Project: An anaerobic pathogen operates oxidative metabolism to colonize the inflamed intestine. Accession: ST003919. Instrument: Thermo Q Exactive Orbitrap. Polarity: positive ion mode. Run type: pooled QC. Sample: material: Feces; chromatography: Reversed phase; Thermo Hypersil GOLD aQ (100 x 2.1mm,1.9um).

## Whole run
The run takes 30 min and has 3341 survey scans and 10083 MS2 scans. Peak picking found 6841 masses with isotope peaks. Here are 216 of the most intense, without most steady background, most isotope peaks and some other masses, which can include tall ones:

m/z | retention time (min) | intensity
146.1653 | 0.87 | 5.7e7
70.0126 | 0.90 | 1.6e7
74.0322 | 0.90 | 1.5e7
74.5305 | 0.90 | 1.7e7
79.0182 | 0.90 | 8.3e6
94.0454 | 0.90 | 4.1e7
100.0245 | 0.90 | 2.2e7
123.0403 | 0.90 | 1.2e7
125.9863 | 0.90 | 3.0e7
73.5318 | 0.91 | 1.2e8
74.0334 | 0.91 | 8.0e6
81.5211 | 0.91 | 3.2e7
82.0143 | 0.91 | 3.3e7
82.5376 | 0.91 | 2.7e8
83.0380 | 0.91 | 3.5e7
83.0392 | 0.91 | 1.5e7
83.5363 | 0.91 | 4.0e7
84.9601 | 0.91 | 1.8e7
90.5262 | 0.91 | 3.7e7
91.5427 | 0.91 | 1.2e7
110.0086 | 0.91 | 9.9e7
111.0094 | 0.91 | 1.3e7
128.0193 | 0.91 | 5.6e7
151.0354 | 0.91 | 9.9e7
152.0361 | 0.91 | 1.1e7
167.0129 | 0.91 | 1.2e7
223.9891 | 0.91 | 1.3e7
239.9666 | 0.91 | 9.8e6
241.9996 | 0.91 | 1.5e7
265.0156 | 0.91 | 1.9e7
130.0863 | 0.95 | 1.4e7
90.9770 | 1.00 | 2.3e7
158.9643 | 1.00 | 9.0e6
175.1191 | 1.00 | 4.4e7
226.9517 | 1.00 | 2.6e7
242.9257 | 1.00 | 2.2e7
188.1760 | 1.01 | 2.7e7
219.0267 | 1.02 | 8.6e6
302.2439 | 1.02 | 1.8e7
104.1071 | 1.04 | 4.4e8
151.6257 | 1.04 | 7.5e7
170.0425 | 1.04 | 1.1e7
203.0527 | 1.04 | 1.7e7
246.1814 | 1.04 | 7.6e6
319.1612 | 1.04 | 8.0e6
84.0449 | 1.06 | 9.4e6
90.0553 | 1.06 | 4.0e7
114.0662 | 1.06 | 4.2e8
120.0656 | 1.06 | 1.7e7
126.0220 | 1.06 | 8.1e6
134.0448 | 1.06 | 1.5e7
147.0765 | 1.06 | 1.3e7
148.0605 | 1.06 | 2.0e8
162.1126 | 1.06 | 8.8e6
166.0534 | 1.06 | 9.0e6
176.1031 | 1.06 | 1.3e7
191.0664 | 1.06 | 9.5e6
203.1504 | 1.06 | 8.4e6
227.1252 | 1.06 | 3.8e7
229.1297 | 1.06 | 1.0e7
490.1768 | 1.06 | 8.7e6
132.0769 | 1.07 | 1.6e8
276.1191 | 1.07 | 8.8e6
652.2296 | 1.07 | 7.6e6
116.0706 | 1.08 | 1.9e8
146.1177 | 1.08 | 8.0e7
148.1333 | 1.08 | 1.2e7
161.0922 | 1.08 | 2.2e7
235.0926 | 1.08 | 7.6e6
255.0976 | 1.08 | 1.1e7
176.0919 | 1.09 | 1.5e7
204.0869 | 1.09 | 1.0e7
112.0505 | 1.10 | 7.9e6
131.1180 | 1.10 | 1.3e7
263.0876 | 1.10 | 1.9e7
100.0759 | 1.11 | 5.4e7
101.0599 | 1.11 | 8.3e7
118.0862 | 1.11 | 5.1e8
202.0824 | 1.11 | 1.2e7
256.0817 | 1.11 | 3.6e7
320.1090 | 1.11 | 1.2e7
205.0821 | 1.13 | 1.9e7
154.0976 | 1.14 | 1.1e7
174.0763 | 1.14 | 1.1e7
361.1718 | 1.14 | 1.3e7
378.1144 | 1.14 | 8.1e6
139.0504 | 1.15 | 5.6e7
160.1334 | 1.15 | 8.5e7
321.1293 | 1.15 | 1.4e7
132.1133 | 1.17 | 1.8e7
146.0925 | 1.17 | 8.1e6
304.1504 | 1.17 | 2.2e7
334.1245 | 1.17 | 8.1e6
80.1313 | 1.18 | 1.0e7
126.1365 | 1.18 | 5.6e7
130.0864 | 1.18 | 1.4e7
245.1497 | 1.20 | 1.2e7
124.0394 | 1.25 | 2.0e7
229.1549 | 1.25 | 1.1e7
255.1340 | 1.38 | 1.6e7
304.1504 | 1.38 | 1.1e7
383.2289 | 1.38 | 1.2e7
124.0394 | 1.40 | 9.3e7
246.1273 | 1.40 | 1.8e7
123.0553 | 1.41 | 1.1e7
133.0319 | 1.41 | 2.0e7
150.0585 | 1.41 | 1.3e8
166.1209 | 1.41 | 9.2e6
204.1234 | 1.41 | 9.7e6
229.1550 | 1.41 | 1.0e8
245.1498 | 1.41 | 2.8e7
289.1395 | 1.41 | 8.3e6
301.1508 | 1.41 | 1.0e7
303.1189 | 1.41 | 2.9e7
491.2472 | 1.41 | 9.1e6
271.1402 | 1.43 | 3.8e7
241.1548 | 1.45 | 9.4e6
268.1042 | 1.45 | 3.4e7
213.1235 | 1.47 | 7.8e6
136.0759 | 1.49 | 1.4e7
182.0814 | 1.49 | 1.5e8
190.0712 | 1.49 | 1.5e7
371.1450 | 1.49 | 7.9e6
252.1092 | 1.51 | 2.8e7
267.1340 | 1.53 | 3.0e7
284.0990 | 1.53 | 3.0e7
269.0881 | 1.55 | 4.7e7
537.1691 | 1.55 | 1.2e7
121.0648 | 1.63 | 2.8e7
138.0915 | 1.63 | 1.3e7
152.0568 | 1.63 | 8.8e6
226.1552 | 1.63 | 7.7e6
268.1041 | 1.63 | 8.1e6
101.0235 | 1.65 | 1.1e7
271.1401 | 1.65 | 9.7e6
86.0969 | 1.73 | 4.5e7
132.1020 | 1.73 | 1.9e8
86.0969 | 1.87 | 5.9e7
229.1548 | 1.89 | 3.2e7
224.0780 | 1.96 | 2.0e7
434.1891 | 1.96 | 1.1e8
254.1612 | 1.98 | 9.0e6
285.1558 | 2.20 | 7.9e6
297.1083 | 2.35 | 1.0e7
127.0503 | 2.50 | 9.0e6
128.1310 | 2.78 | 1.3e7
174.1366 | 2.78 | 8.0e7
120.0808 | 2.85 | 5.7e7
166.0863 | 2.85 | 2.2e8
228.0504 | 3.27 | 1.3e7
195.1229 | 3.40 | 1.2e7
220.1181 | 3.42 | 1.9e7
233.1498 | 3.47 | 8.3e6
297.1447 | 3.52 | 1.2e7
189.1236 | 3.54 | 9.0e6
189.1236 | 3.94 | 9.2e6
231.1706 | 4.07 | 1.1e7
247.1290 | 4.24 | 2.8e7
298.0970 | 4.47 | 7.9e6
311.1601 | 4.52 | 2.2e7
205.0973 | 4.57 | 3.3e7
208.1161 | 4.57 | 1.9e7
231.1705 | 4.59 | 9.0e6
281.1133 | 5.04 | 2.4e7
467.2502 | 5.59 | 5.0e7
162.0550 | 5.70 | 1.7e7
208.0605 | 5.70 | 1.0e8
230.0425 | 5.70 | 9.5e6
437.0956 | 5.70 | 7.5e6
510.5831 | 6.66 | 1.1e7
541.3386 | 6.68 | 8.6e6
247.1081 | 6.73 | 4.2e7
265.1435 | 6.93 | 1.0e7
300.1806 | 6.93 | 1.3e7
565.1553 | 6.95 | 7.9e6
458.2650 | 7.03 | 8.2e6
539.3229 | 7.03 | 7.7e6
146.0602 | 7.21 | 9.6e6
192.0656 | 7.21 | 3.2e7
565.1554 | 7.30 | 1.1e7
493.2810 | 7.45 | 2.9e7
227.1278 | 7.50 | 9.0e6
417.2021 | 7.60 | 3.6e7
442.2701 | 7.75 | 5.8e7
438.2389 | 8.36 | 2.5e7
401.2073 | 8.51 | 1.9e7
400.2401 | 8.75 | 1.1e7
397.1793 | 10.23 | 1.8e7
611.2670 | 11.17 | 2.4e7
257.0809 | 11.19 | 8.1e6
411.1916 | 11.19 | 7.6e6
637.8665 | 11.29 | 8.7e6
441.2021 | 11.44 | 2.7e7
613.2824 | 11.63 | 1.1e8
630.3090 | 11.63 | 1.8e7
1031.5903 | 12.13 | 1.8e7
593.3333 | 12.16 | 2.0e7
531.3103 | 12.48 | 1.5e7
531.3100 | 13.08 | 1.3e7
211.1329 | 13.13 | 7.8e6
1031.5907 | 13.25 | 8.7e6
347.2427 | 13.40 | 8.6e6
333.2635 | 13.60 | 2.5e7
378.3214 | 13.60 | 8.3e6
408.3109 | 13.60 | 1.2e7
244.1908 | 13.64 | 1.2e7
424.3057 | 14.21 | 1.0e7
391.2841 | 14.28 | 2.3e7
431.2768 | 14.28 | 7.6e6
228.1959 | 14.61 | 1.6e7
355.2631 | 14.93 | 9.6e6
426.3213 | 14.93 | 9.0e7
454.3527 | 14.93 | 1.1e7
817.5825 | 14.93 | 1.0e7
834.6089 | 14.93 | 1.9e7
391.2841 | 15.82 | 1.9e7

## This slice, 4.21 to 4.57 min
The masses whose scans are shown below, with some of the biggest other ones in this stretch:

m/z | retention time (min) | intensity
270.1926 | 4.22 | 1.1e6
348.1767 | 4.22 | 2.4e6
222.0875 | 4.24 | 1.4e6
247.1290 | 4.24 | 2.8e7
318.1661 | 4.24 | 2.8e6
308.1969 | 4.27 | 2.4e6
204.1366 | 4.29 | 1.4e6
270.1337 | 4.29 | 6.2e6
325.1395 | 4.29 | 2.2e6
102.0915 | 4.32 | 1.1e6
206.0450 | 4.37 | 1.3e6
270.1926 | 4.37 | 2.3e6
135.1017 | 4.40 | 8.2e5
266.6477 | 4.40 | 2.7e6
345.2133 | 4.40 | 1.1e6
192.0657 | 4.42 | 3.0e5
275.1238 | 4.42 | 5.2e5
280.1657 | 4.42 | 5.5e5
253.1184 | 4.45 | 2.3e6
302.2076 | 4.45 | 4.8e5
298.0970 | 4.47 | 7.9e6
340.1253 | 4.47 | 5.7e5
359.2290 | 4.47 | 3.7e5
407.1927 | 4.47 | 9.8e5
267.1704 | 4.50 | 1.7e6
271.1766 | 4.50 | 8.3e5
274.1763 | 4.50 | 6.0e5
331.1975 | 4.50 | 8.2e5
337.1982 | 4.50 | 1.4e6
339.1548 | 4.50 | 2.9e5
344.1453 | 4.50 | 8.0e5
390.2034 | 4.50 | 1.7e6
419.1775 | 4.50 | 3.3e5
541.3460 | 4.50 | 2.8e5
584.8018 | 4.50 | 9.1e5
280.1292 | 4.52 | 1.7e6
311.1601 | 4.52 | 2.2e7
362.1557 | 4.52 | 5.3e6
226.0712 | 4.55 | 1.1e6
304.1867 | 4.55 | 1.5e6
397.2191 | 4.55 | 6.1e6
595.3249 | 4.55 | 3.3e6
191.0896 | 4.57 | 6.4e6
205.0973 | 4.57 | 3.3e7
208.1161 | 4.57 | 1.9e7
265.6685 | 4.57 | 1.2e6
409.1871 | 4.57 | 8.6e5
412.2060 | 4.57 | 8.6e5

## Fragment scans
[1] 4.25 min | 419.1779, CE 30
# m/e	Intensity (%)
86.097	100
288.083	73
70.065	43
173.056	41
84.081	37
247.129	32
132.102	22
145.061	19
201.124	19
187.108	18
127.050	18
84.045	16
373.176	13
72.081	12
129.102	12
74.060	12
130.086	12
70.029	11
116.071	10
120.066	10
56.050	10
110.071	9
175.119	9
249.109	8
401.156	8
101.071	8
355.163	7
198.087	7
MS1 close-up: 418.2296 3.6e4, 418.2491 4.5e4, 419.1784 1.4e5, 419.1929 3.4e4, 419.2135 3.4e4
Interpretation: Ion C16H27N4O9+, likely [M+H]+ of C16H26N4O9; structure open. (p = 0.97). Class: Polypeptides.
Annotated peaks: m/z 56.050 C3H6N+ | m/z 70.029 C3H4NO+ | m/z 70.065 C4H8N+ | m/z 72.081 C4H10N+ | m/z 74.060 C3H8NO+ | m/z 84.045 C4H6NO+ | m/z 84.081 C5H10N+ | m/z 86.097 C5H12N+ | m/z 101.071 C4H9N2O+ | m/z 110.071 C5H8N3+ | m/z 116.071 C5H10NO2+ | m/z 120.066 C4H10NO3+ | m/z 127.050 C5H7N2O2+ | m/z 129.102 C6H13N2O+ | m/z 130.086 C6H12NO2+ | m/z 132.102 C6H14NO2+ | m/z 145.061 C5H9N2O3+ | m/z 173.056 C6H9N2O4+ | m/z 175.119 C6H15N4O2+ | m/z 187.108 C8H15N2O3+ | m/z 198.087 C8H12N3O3+ | m/z 201.124 C9H17N2O3+ | m/z 247.129 C10H19N2O5+ (loss of C6H8N2O4) | m/z 249.109 C9H17N2O6+ (loss of C7H10N2O3) | m/z 288.083 C10H14N3O7+ (loss of C6H13NO2) | m/z 355.163 C15H23N4O6+ (loss of CH2O2 + H2O)

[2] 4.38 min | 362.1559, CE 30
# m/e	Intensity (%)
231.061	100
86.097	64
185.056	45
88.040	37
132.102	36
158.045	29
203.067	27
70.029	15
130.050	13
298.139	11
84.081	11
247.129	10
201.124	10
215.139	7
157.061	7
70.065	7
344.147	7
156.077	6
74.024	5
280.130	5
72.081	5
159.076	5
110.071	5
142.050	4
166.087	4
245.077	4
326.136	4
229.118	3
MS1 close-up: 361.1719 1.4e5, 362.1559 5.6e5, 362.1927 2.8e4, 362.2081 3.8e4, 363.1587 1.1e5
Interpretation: Ion C14H24N3O8+, likely [M+H]+ of C14H23N3O8; structure open. (p = 0.97).
Annotated peaks: m/z 70.029 C3H4NO+ | m/z 70.065 C4H8N+ | m/z 72.081 C4H10N+ | m/z 74.024 C2H4NO2+ | m/z 84.081 C5H10N+ | m/z 86.097 C5H12N+ | m/z 88.040 C3H6NO2+ | m/z 110.071 C5H8N3+ | m/z 130.050 C5H8NO3+ | m/z 132.102 C6H14NO2+ | m/z 156.077 C6H10N3O2+ | m/z 157.061 C6H9N2O3+ | m/z 158.045 C6H8NO4+ | m/z 159.076 C6H11N2O3+ | m/z 185.056 C7H9N2O4+ (loss of C7H15NO4) | m/z 201.124 C9H17N2O3+ (loss of C5H7NO5) | m/z 203.067 C7H11N2O5+ (loss of C7H13NO3) | m/z 215.139 C10H19N2O3+ (loss of C4H5NO5) | m/z 231.061 C8H11N2O6+ (loss of C6H13NO2) | m/z 247.129 C10H19N2O5+ (loss of C4H5NO3) | m/z 280.130 C13H18N3O4+ | m/z 298.139 C13H20N3O5+ (loss of CH2O2 + H2O) | m/z 344.147 C14H22N3O7+ (loss of H2O)
Candidates for C14H23N3O8 [M+H]+, with the chance of each: 12% Asp-Asp-Ile, CCC(C)C(NC(=O)C(CC(=O)O)NC(=O)C(N)CC(=O)O)C(=O)O | 11% Asp-Asp-Leu, CC(C)CC(NC(=O)C(CC(=O)O)NC(=O)C(N)CC(=O)O)C(=O)O | 77% something else

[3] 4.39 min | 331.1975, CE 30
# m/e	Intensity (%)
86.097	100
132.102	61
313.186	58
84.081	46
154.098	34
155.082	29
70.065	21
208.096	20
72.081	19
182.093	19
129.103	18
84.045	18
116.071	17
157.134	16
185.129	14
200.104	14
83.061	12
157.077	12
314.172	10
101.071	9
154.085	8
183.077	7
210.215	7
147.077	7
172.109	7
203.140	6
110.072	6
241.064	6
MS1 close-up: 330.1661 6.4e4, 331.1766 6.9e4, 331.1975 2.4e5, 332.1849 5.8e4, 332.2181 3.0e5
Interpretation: Ion C14H27N4O5+, likely [M+H]+ of C14H26N4O5; structure open. (p = 0.99).
Annotated peaks: m/z 70.065 C4H8N+ | m/z 72.081 C4H10N+ | m/z 83.061 C4H7N2+ | m/z 84.045 C4H6NO+ | m/z 84.081 C5H10N+ | m/z 86.097 C5H12N+ | m/z 101.071 C4H9N2O+ | m/z 110.072 C5H8N3+ | m/z 116.071 C5H10NO2+ | m/z 129.103 C6H13N2O+ | m/z 132.102 C6H14NO2+ (loss of C8H13N3O3) | m/z 147.077 C5H11N2O3+ (loss of C9H16N2O2) | m/z 154.098 C7H12N3O+ (loss of C7H15NO4) | m/z 155.082 C7H11N2O2+ (loss of C7H16N2O3) | m/z 157.077 C10H9N2+ | m/z 157.134 C8H17N2O+ (loss of C6H10N2O4) | m/z 172.109 C7H14N3O2+ (loss of C7H13NO3) | m/z 182.093 C8H12N3O2+ (loss of C6H15NO3) | m/z 183.077 C8H11N2O3+ (loss of C6H16N2O2) | m/z 185.129 C9H17N2O2+ (loss of C5H10N2O3) | m/z 200.104 C8H14N3O3+ (loss of C6H13NO2) | m/z 203.140 C9H19N2O3+ (loss of C5H8N2O2) | m/z 314.172 C14H24N3O5+ (loss of NH3)
Candidates for C14H26N4O5 [M+H]+, with the chance of each: 11% Gln-Ala-Leu, CC(C)CC(NC(=O)C(C)NC(=O)C(N)CCC(N)=O)C(=O)O | 89% something else

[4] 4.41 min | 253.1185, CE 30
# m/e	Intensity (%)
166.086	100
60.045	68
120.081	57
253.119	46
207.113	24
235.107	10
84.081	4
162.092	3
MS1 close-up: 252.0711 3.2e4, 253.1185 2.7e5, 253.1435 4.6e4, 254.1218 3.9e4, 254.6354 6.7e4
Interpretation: [M+H]+ of Ser-phe (C12H16N2O4); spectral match. NC(CO)C(=O)NC(Cc1ccccc1)C(=O)O. Compound class: Organic acids and derivatives > Carboxylic acids and derivatives.
Annotated peaks: m/z 60.045 C2H6NO+ (loss of C10H11NO3) | m/z 84.081 C5H10N+ (loss of C7H7NO4) | m/z 120.081 C8H10N+ phenylalanine immonium | m/z 162.092 C10H12NO+ (loss of C2H5NO3) | m/z 166.086 C9H12NO2+ (piece *NC(Cc1ccccc1)C(=O)O) | m/z 207.113 C11H15N2O2+ (loss of CH2O2) | m/z 235.107 C12H15N2O3+ (loss of H2O) | m/z 253.119 C12H17N2O4+ precursor

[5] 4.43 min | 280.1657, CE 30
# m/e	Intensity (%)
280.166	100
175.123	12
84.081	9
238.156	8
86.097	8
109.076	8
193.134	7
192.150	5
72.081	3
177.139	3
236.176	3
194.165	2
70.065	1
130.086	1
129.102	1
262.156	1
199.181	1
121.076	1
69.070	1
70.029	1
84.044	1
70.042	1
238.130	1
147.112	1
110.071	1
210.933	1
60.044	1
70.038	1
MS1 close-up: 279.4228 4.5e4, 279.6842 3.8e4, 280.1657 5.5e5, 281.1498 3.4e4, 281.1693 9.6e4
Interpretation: Ion C14H22N3O3+, likely [M+H]+ of C14H21N3O3; structure open. (p = 0.84).
Annotated peaks: m/z 60.044 C2H6NO+ | m/z 69.070 C5H9+ | m/z 70.029 C3H4NO+ | m/z 70.065 C4H8N+ | m/z 72.081 C4H10N+ | m/z 84.044 C4H6NO+ (loss of C10H16N2O2) | m/z 84.081 C5H10N+ (loss of C9H12N2O3) | m/z 86.097 C5H12N+ (loss of C9H10N2O3) | m/z 109.076 C6H9N2+ (loss of C8H13NO3) | m/z 110.071 C5H8N3+ (loss of C9H14O3) | m/z 121.076 C7H9N2+ (loss of C7H13NO3) | m/z 129.102 C6H13N2O+ (loss of C8H9NO2) | m/z 130.086 C6H12NO2+ (loss of C8H10N2O) | m/z 147.112 C6H15N2O2+ (loss of C8H7NO) | m/z 175.123 C11H15N2+ (loss of C3H7NO3) | m/z 177.139 C11H17N2+ (loss of C3H5NO3) | m/z 192.150 C11H18N3+ (loss of C3H4O3) | m/z 193.134 C11H17N2O+ (loss of C3H5NO2) | m/z 194.165 C11H20N3+ (loss of C3H2O3) | m/z 236.176 C13H22N3O+ (loss of CO2) | m/z 238.156 C12H20N3O2+ (loss of C2H2O) | m/z 262.156 C14H20N3O2+ (loss of H2O) | m/z 280.166 C14H22N3O3+ precursor

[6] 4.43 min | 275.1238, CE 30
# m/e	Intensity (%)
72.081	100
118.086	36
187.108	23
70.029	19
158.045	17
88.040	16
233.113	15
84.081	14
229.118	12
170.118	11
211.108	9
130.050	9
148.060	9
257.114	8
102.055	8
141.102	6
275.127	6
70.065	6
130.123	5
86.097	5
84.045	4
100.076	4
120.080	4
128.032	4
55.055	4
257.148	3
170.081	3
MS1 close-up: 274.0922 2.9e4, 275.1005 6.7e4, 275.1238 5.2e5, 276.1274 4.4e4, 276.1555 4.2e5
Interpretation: Ion C11H19N2O6+, likely [M+H]+ of C11H18N2O6; structure open. (p = 0.96). Class: Carboxylic acids and derivatives.
Annotated peaks: m/z 70.029 C3H4NO+ | m/z 70.065 C4H8N+ | m/z 72.081 C4H10N+ | m/z 84.045 C4H6NO+ (loss of C7H13NO5) | m/z 84.081 C5H10N+ (loss of C6H9NO6) | m/z 86.097 C5H12N+ (loss of C6H7NO6) | m/z 88.040 C3H6NO2+ (loss of C8H13NO4) | m/z 100.076 C5H10NO+ (loss of C6H9NO5) | m/z 102.055 C4H8NO2+ (loss of C7H11NO4) | m/z 118.086 C5H12NO2+ (loss of C6H7NO4) | m/z 130.050 C5H8NO3+ (loss of C6H11NO3) | m/z 130.123 C7H16NO+ (loss of C4H3NO5) | m/z 141.102 C7H13N2O+ (loss of C4H6O5) | m/z 148.060 C5H10NO4+ (loss of C6H9NO2) | m/z 158.045 C6H8NO4+ (loss of C5H11NO2) | m/z 170.118 C9H16NO2+ (loss of C2H3NO4) | m/z 187.108 C8H15N2O3+ (loss of C3H4O3) | m/z 211.108 C10H15N2O3+ (loss of CH2O2 + H2O) | m/z 229.118 C10H17N2O4+ (loss of CH2O2) | m/z 233.113 C9H17N2O5+ (loss of C2H2O) | m/z 257.114 C11H17N2O5+ (loss of H2O) | m/z 275.127 C11H19N2O6+ precursor

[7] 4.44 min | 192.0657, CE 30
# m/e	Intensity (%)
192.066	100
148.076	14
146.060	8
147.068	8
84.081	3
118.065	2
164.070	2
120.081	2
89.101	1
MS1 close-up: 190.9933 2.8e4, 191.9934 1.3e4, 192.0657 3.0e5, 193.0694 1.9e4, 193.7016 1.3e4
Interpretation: The ion is C10H10NO3+. (p = 1.00).
Annotated peaks: m/z 118.065 C8H8N+ (loss of C2H2O3) | m/z 120.081 C8H10N+ (loss of C2O3) | m/z 146.060 C9H8NO+ (loss of CH2O2) | m/z 147.068 C9H9NO+• | m/z 148.076 C9H10NO+ (loss of CO2) | m/z 164.070 C9H10NO2+ (loss of CO) | m/z 192.066 C10H10NO3+ precursor

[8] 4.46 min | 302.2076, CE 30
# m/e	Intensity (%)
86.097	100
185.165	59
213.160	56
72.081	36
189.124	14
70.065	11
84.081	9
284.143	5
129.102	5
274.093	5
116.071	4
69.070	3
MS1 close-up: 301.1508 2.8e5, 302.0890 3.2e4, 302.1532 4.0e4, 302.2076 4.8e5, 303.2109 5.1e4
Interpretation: Tentatively Ile-Val-Ala, CCC(C)C(N)C(=O)NC(C(=O)NC(C)C(=O)O)C(C)C or a related isomer (C14H27N3O4, [M+H]+). (p = 0.51).
Annotated peaks: m/z 70.065 C4H8N+ | m/z 72.081 C4H10N+ | m/z 84.081 C5H10N+ | m/z 86.097 C5H12N+ | m/z 116.071 C5H10NO2+ (loss of C9H18N2O2) | m/z 129.102 C6H13N2O+ (loss of C8H15NO3) | m/z 185.165 C10H21N2O+ (loss of C4H7NO3) | m/z 189.124 C8H17N2O3+ (loss of C6H11NO) | m/z 213.160 C11H21N2O2+ (loss of C3H7NO2)
Candidates for C14H27N3O4 [M+H]+, with the chance of each: 24% Ile-Val-Ala, CCC(C)C(N)C(=O)NC(C(=O)NC(C)C(=O)O)C(C)C | 4% Val-Ile-Ala, CCC(C)C(NC(=O)C(N)C(C)C)C(=O)NC(C)C(=O)O | 3% Leu-Val-Ala, CC(C)CC(N)C(=O)NC(C(=O)NC(C)C(=O)O)C(C)C | 69% something else

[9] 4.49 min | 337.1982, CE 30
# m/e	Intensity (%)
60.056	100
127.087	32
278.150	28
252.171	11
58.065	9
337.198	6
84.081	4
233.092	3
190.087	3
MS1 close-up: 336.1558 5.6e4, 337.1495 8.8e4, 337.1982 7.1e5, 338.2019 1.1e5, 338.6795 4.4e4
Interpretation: Ranked ion formulas (unconfirmed): C15H25N6O3+, score 0.56. The first would be C15H24N6O3 as [M+H]+. Under C15H25N6O3+: assigned ions: 278.150 C14H20N3O3+, 252.171 C13H22N3O2+, 127.087 C6H11N2O+, 84.081 C5H10N+, 58.065 C3H8N+.

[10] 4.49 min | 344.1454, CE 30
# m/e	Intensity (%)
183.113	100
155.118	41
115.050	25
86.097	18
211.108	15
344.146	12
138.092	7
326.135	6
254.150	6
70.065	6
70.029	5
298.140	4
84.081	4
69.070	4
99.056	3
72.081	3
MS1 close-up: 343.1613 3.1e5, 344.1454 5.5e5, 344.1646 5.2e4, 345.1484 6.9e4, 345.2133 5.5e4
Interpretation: The ion is C14H22N3O7+. This ion alone may not settle the call. (p = 0.98).
Annotated peaks: m/z 70.029 C3H4NO+ | m/z 70.065 C4H8N+ | m/z 86.097 C5H12N+ | m/z 115.050 C4H7N2O2+ | m/z 138.092 C8H12NO+ | m/z 155.118 C8H15N2O+ (loss of C6H7NO6) | m/z 183.113 C9H15N2O2+ (loss of C5H7NO5) | m/z 211.108 C10H15N2O3+ (loss of C4H7NO4) | m/z 254.150 C12H20N3O3+ (loss of C2H2O4) | m/z 326.135 C14H20N3O6+ (loss of H2O) | m/z 344.146 C14H22N3O7+ precursor

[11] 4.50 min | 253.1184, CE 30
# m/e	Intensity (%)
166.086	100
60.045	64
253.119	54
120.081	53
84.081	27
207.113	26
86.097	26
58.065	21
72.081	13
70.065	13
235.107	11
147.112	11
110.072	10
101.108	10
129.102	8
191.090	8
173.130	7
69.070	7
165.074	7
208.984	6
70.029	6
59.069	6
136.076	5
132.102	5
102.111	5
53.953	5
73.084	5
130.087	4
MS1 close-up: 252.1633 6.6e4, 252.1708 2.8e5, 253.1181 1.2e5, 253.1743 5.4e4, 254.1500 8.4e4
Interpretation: Level 3: C12H16N2O4 | [M+H]+ | Ser-phe or isomer | NC(CO)C(=O)NC(Cc1ccccc1)C(=O)O. (Organic acids and derivatives > Carboxylic acids and derivatives).
Annotated peaks: m/z 60.045 C2H6NO+ (loss of C10H11NO3) | m/z 69.070 C5H9+ (loss of C7H8N2O4) | m/z 70.065 C4H8N+ (loss of C8H9NO4) | m/z 72.081 C4H10N+ (loss of C8H7NO4) | m/z 84.081 C5H10N+ (loss of C7H7NO4) | m/z 86.097 C5H12N+ (loss of C7H5NO4) | m/z 120.081 C8H10N+ (loss of C4H7NO4) | m/z 129.102 C6H13N2O+ (loss of C6H4O3) | m/z 130.087 C6H12NO2+ (loss of C6H5NO2) | m/z 136.076 C8H10NO+ (loss of C4H7NO3) | m/z 166.086 C9H12NO2+ (loss of C3H5NO2) | m/z 207.113 C11H15N2O2+ (loss of CH2O2) | m/z 235.107 C12H15N2O3+ (loss of H2O) | m/z 253.119 C12H17N2O4+ precursor

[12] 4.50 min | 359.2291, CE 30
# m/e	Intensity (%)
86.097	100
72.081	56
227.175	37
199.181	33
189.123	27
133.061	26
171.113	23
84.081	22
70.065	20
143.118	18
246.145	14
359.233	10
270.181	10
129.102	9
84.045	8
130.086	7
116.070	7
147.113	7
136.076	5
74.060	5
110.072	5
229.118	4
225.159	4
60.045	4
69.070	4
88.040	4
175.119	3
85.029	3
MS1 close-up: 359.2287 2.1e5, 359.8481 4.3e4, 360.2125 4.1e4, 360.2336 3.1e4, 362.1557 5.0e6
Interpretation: Ion C16H31N4O5+, likely [M+H]+ of C16H30N4O5; structure open. (p = 0.94). Class: Polypeptides.
Annotated peaks: m/z 70.065 C4H8N+ | m/z 72.081 C4H10N+ | m/z 74.060 C3H8NO+ | m/z 84.045 C4H6NO+ | m/z 84.081 C5H10N+ | m/z 86.097 C5H12N+ | m/z 110.072 C5H8N3+ | m/z 116.070 C5H10NO2+ | m/z 129.102 C6H13N2O+ | m/z 130.086 C6H12NO2+ | m/z 133.061 C4H9N2O3+ | m/z 136.076 C8H10NO+ | m/z 143.118 C7H15N2O+ | m/z 147.113 C6H15N2O2+ | m/z 171.113 C8H15N2O2+ (loss of C8H16N2O3) | m/z 189.123 C8H17N2O3+ (loss of C8H14N2O2) | m/z 199.181 C11H23N2O+ (loss of C5H8N2O4) | m/z 225.159 C12H21N2O2+ (loss of C4H10N2O3) | m/z 227.175 C12H23N2O2+ (loss of C4H8N2O3) | m/z 229.118 C10H17N2O4+ (loss of C6H14N2O) | m/z 246.145 C10H20N3O4+ (loss of C6H11NO) | m/z 270.181 C13H24N3O3+ (loss of C3H7NO2) | m/z 359.233 C16H31N4O5+ precursor

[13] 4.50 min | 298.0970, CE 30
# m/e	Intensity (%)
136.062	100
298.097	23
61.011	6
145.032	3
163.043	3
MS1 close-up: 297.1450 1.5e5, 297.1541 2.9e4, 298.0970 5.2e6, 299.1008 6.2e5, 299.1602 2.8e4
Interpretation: Putatively 5'-methylthioadenosine (C11H15N5O3S, [M+H]+): CSCC1OC(n2cnc3c(N)ncnc32)C(O)C1O. Class: Nucleosides, nucleotides, and analogues > 5-deoxyribonucleosides.
Annotated peaks: m/z 61.011 C2H5S+ | m/z 136.062 C5H6N5+ protonated adenine | m/z 145.032 C6H9O2S+ (loss of C5H7N5O) | m/z 163.043 C6H11O3S+ (piece *C1OC(CSC)C(O)C1O) | m/z 298.097 C11H16N5O3S+ precursor

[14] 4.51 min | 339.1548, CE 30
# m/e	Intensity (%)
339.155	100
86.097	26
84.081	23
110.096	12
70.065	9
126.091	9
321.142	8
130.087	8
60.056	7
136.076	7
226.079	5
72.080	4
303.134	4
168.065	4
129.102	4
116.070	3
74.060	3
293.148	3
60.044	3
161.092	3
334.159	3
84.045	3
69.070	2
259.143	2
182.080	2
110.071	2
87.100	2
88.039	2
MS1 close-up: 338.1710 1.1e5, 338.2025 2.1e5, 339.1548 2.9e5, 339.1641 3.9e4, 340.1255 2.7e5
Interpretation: Ion formula probably C16H23N2O6+. This ion alone may not settle the call. (p = 0.77).
Annotated peaks: m/z 60.044 C2H6NO+ | m/z 69.070 C5H9+ | m/z 70.065 C4H8N+ | m/z 72.080 C4H10N+ | m/z 74.060 C3H8NO+ | m/z 84.045 C4H6NO+ | m/z 84.081 C5H10N+ | m/z 86.097 C5H12N+ | m/z 88.039 C3H6NO2+ | m/z 110.096 C7H12N+ | m/z 116.070 C5H10NO2+ | m/z 126.091 C7H12NO+ | m/z 129.102 C6H13N2O+ | m/z 130.087 C6H12NO2+ | m/z 136.076 C8H10NO+ | m/z 161.092 C6H13N2O3+ (loss of C10H10O3) | m/z 168.065 C8H10NO3+ (loss of C8H13NO3) | m/z 303.134 C16H19N2O4+ (loss of 2 H2O) | m/z 339.155 C16H23N2O6+ precursor

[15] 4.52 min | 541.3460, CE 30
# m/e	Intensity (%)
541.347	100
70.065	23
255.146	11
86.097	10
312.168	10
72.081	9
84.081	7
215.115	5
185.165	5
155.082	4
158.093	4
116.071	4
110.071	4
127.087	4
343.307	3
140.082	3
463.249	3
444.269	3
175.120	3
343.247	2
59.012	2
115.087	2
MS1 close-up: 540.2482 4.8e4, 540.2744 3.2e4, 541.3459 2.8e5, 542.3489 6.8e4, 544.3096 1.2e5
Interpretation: Ion C24H45N8O6+, likely [M+H]+ of C24H44N8O6; structure open. (p = 0.93). Class: Polypeptides.
Annotated peaks: m/z 70.065 C4H8N+ | m/z 72.081 C4H10N+ | m/z 84.081 C5H10N+ | m/z 86.097 C5H12N+ | m/z 110.071 C5H8N3+ | m/z 115.087 C5H11N2O+ | m/z 116.071 C5H10NO2+ | m/z 127.087 C6H11N2O+ | m/z 140.082 C6H10N3O+ | m/z 155.082 C7H11N2O2+ | m/z 158.093 C6H12N3O2+ | m/z 175.120 C6H15N4O2+ | m/z 185.165 C10H21N2O+ | m/z 215.115 C8H15N4O3+ | m/z 255.146 C11H19N4O3+ | m/z 312.168 C15H24N2O5+• | m/z 343.307 C18H39N4O2+ (loss of C6H6N4O4) | m/z 444.269 C19H36N6O6+• | m/z 541.347 C24H45N8O6+ precursor

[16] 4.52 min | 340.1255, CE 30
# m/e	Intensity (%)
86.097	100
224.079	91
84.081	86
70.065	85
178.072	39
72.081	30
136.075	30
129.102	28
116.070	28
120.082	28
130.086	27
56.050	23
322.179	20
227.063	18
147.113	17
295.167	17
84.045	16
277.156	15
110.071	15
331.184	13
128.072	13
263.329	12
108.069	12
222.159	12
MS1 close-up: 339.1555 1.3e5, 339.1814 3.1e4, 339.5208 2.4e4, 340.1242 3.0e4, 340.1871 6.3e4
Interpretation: Ion C13H18N5O6+, likely [M+H]+ of C13H17N5O6; structure open. (p = 0.92) Class: Purine nucleosides. A better scan would help confirm this. The spectrum may be mixed.
Annotated peaks: m/z 56.050 C3H6N+ | m/z 70.065 C4H8N+ | m/z 72.081 C4H10N+ | m/z 84.045 C4H6NO+ | m/z 84.081 C5H10N+ | m/z 86.097 C5H12N+ | m/z 110.071 C5H8N3+ | m/z 116.070 C5H10NO2+ | m/z 120.082 C8H10N+ | m/z 128.072 C6H10NO2+ | m/z 129.102 C6H13N2O+ | m/z 130.086 C6H12NO2+ | m/z 136.075 C8H10NO+ | m/z 178.072 C7H8N5O+ (loss of C6H10O5) | m/z 224.079 C8H10N5O3+ (loss of C5H8O3)
Candidates for C13H17N5O6 [M+H]+, with the chance of each: 31% CC(Nc1nc2c(ncn2C2CC(O)C(CO)O2)c(=O)[nH]1)C(=O)O | 69% something else

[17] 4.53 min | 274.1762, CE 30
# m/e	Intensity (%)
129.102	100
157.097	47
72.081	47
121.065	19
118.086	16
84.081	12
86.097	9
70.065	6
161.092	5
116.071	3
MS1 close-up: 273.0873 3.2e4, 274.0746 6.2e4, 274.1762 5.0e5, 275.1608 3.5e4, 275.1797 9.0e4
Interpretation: Ion C12H24N3O4+, likely [M+H]+ of C12H23N3O4; structure open. (p = 0.97).
Annotated peaks: m/z 70.065 C4H8N+ | m/z 72.081 C4H10N+ | m/z 84.081 C5H10N+ (loss of C7H14N2O4) | m/z 86.097 C5H12N+ (loss of C7H12N2O4) | m/z 118.086 C5H12NO2+ (loss of C7H12N2O2) | m/z 121.065 C8H9O+ | m/z 129.102 C6H13N2O+ (loss of C6H11NO3) | m/z 157.097 C7H13N2O2+ (loss of C5H11NO2) | m/z 161.092 C6H13N2O3+ (loss of C6H11NO)
Candidates for C12H23N3O4 [M+H]+, with the chance of each: 45% Gly-Val-Val, CC(C)C(NC(=O)C(NC(=O)CN)C(C)C)C(=O)O | 5% Val-Gly-Val, CC(C)C(N)C(=O)NCC(=O)NC(C(=O)O)C(C)C | 50% something else

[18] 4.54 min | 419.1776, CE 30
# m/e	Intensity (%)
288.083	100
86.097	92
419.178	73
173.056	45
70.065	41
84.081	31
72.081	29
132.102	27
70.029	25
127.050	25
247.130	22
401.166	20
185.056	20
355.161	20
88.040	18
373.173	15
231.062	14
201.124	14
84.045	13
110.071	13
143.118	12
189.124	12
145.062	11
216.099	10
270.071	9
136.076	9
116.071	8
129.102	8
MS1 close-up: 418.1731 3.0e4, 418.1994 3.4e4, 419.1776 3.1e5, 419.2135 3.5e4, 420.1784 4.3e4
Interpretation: Ion C16H27N4O9+, likely [M+H]+ of C16H26N4O9; structure open. (p = 0.99). Class: Polypeptides.
Annotated peaks: m/z 70.029 C3H4NO+ | m/z 70.065 C4H8N+ | m/z 72.081 C4H10N+ | m/z 84.045 C4H6NO+ | m/z 84.081 C5H10N+ | m/z 86.097 C5H12N+ | m/z 88.040 C3H6NO2+ | m/z 110.071 C5H8N3+ | m/z 116.071 C5H10NO2+ | m/z 127.050 C5H7N2O2+ | m/z 129.102 C6H13N2O+ | m/z 132.102 C6H14NO2+ | m/z 136.076 C8H10NO+ | m/z 143.118 C7H15N2O+ | m/z 145.062 C5H9N2O3+ | m/z 173.056 C6H9N2O4+ | m/z 185.056 C7H9N2O4+ | m/z 189.124 C8H17N2O3+ | m/z 201.124 C9H17N2O3+ | m/z 231.062 C8H11N2O6+ (loss of C8H16N2O3) | m/z 247.130 C10H19N2O5+ (loss of C6H8N2O4) | m/z 288.083 C10H14N3O7+ (loss of C6H13NO2) | m/z 355.161 C15H23N4O6+ (loss of CH2O2 + H2O) | m/z 373.173 C15H25N4O7+ (loss of CH2O2) | m/z 401.166 C16H25N4O8+ (loss of H2O) | m/z 419.178 C16H27N4O9+ precursor

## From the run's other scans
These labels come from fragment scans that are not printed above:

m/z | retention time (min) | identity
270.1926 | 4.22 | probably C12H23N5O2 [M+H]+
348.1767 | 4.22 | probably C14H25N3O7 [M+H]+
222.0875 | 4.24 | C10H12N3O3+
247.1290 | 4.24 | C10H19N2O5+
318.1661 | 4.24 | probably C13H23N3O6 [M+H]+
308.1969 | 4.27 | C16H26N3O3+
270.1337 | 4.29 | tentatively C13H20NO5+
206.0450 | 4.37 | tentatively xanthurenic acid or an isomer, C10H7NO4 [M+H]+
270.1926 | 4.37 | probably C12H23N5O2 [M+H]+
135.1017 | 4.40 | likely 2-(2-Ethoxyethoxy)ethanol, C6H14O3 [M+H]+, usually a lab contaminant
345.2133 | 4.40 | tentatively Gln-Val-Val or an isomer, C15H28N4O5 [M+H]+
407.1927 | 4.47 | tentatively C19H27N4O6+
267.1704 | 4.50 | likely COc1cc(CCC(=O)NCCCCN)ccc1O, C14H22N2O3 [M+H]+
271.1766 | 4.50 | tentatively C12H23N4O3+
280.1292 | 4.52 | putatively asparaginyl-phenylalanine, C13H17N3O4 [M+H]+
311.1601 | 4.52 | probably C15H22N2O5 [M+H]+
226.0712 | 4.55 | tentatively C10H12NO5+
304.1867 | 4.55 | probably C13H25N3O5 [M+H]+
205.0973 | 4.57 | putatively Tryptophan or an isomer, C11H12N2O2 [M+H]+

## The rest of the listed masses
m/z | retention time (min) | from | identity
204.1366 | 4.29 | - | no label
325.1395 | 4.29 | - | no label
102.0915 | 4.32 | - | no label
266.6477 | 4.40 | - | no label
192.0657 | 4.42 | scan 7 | C10H10NO3+
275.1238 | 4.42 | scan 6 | probably C11H18N2O6 [M+H]+
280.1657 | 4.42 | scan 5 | probably C14H21N3O3 [M+H]+
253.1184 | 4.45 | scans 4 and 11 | putatively Ser-phe, C12H16N2O4 [M+H]+
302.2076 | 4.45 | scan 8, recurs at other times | tentatively Ile-Val-Ala or an isomer, C14H27N3O4 [M+H]+ (perhaps background, or a peak's tail)
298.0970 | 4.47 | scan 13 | putatively 5'-methylthioadenosine, C11H15N5O3S [M+H]+
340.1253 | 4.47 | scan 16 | probably C13H17N5O6 [M+H]+ (the spectrum may be mixed)
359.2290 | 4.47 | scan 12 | probably C16H30N4O5 [M+H]+
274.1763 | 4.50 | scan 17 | probably C12H23N3O4 [M+H]+
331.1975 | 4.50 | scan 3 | probably C14H26N4O5 [M+H]+
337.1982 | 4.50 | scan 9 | no label
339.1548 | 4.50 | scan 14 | tentatively C16H23N2O6+
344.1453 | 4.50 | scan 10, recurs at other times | probably C14H22N3O7+ (perhaps background, or a peak's tail)
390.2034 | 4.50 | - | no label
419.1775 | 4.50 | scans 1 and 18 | probably C16H26N4O9 [M+H]+
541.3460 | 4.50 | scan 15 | probably C24H44N8O6 [M+H]+
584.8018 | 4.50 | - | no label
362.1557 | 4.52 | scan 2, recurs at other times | probably C14H23N3O8 [M+H]+ (perhaps background, or a peak's tail)
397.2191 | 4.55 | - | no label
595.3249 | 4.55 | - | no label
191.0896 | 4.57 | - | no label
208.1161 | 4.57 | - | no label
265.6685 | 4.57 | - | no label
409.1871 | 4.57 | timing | probably [2M+H]+ of the molecule that gives 205.0973 (putatively Tryptophan or an isomer)
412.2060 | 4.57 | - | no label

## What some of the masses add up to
- At 4.57 min, 2 masses probably come from one molecule, putatively Tryptophan or an isomer (C11H12N2O2): 205.0973 [M+H]+ and 409.1871 [2M+H]+.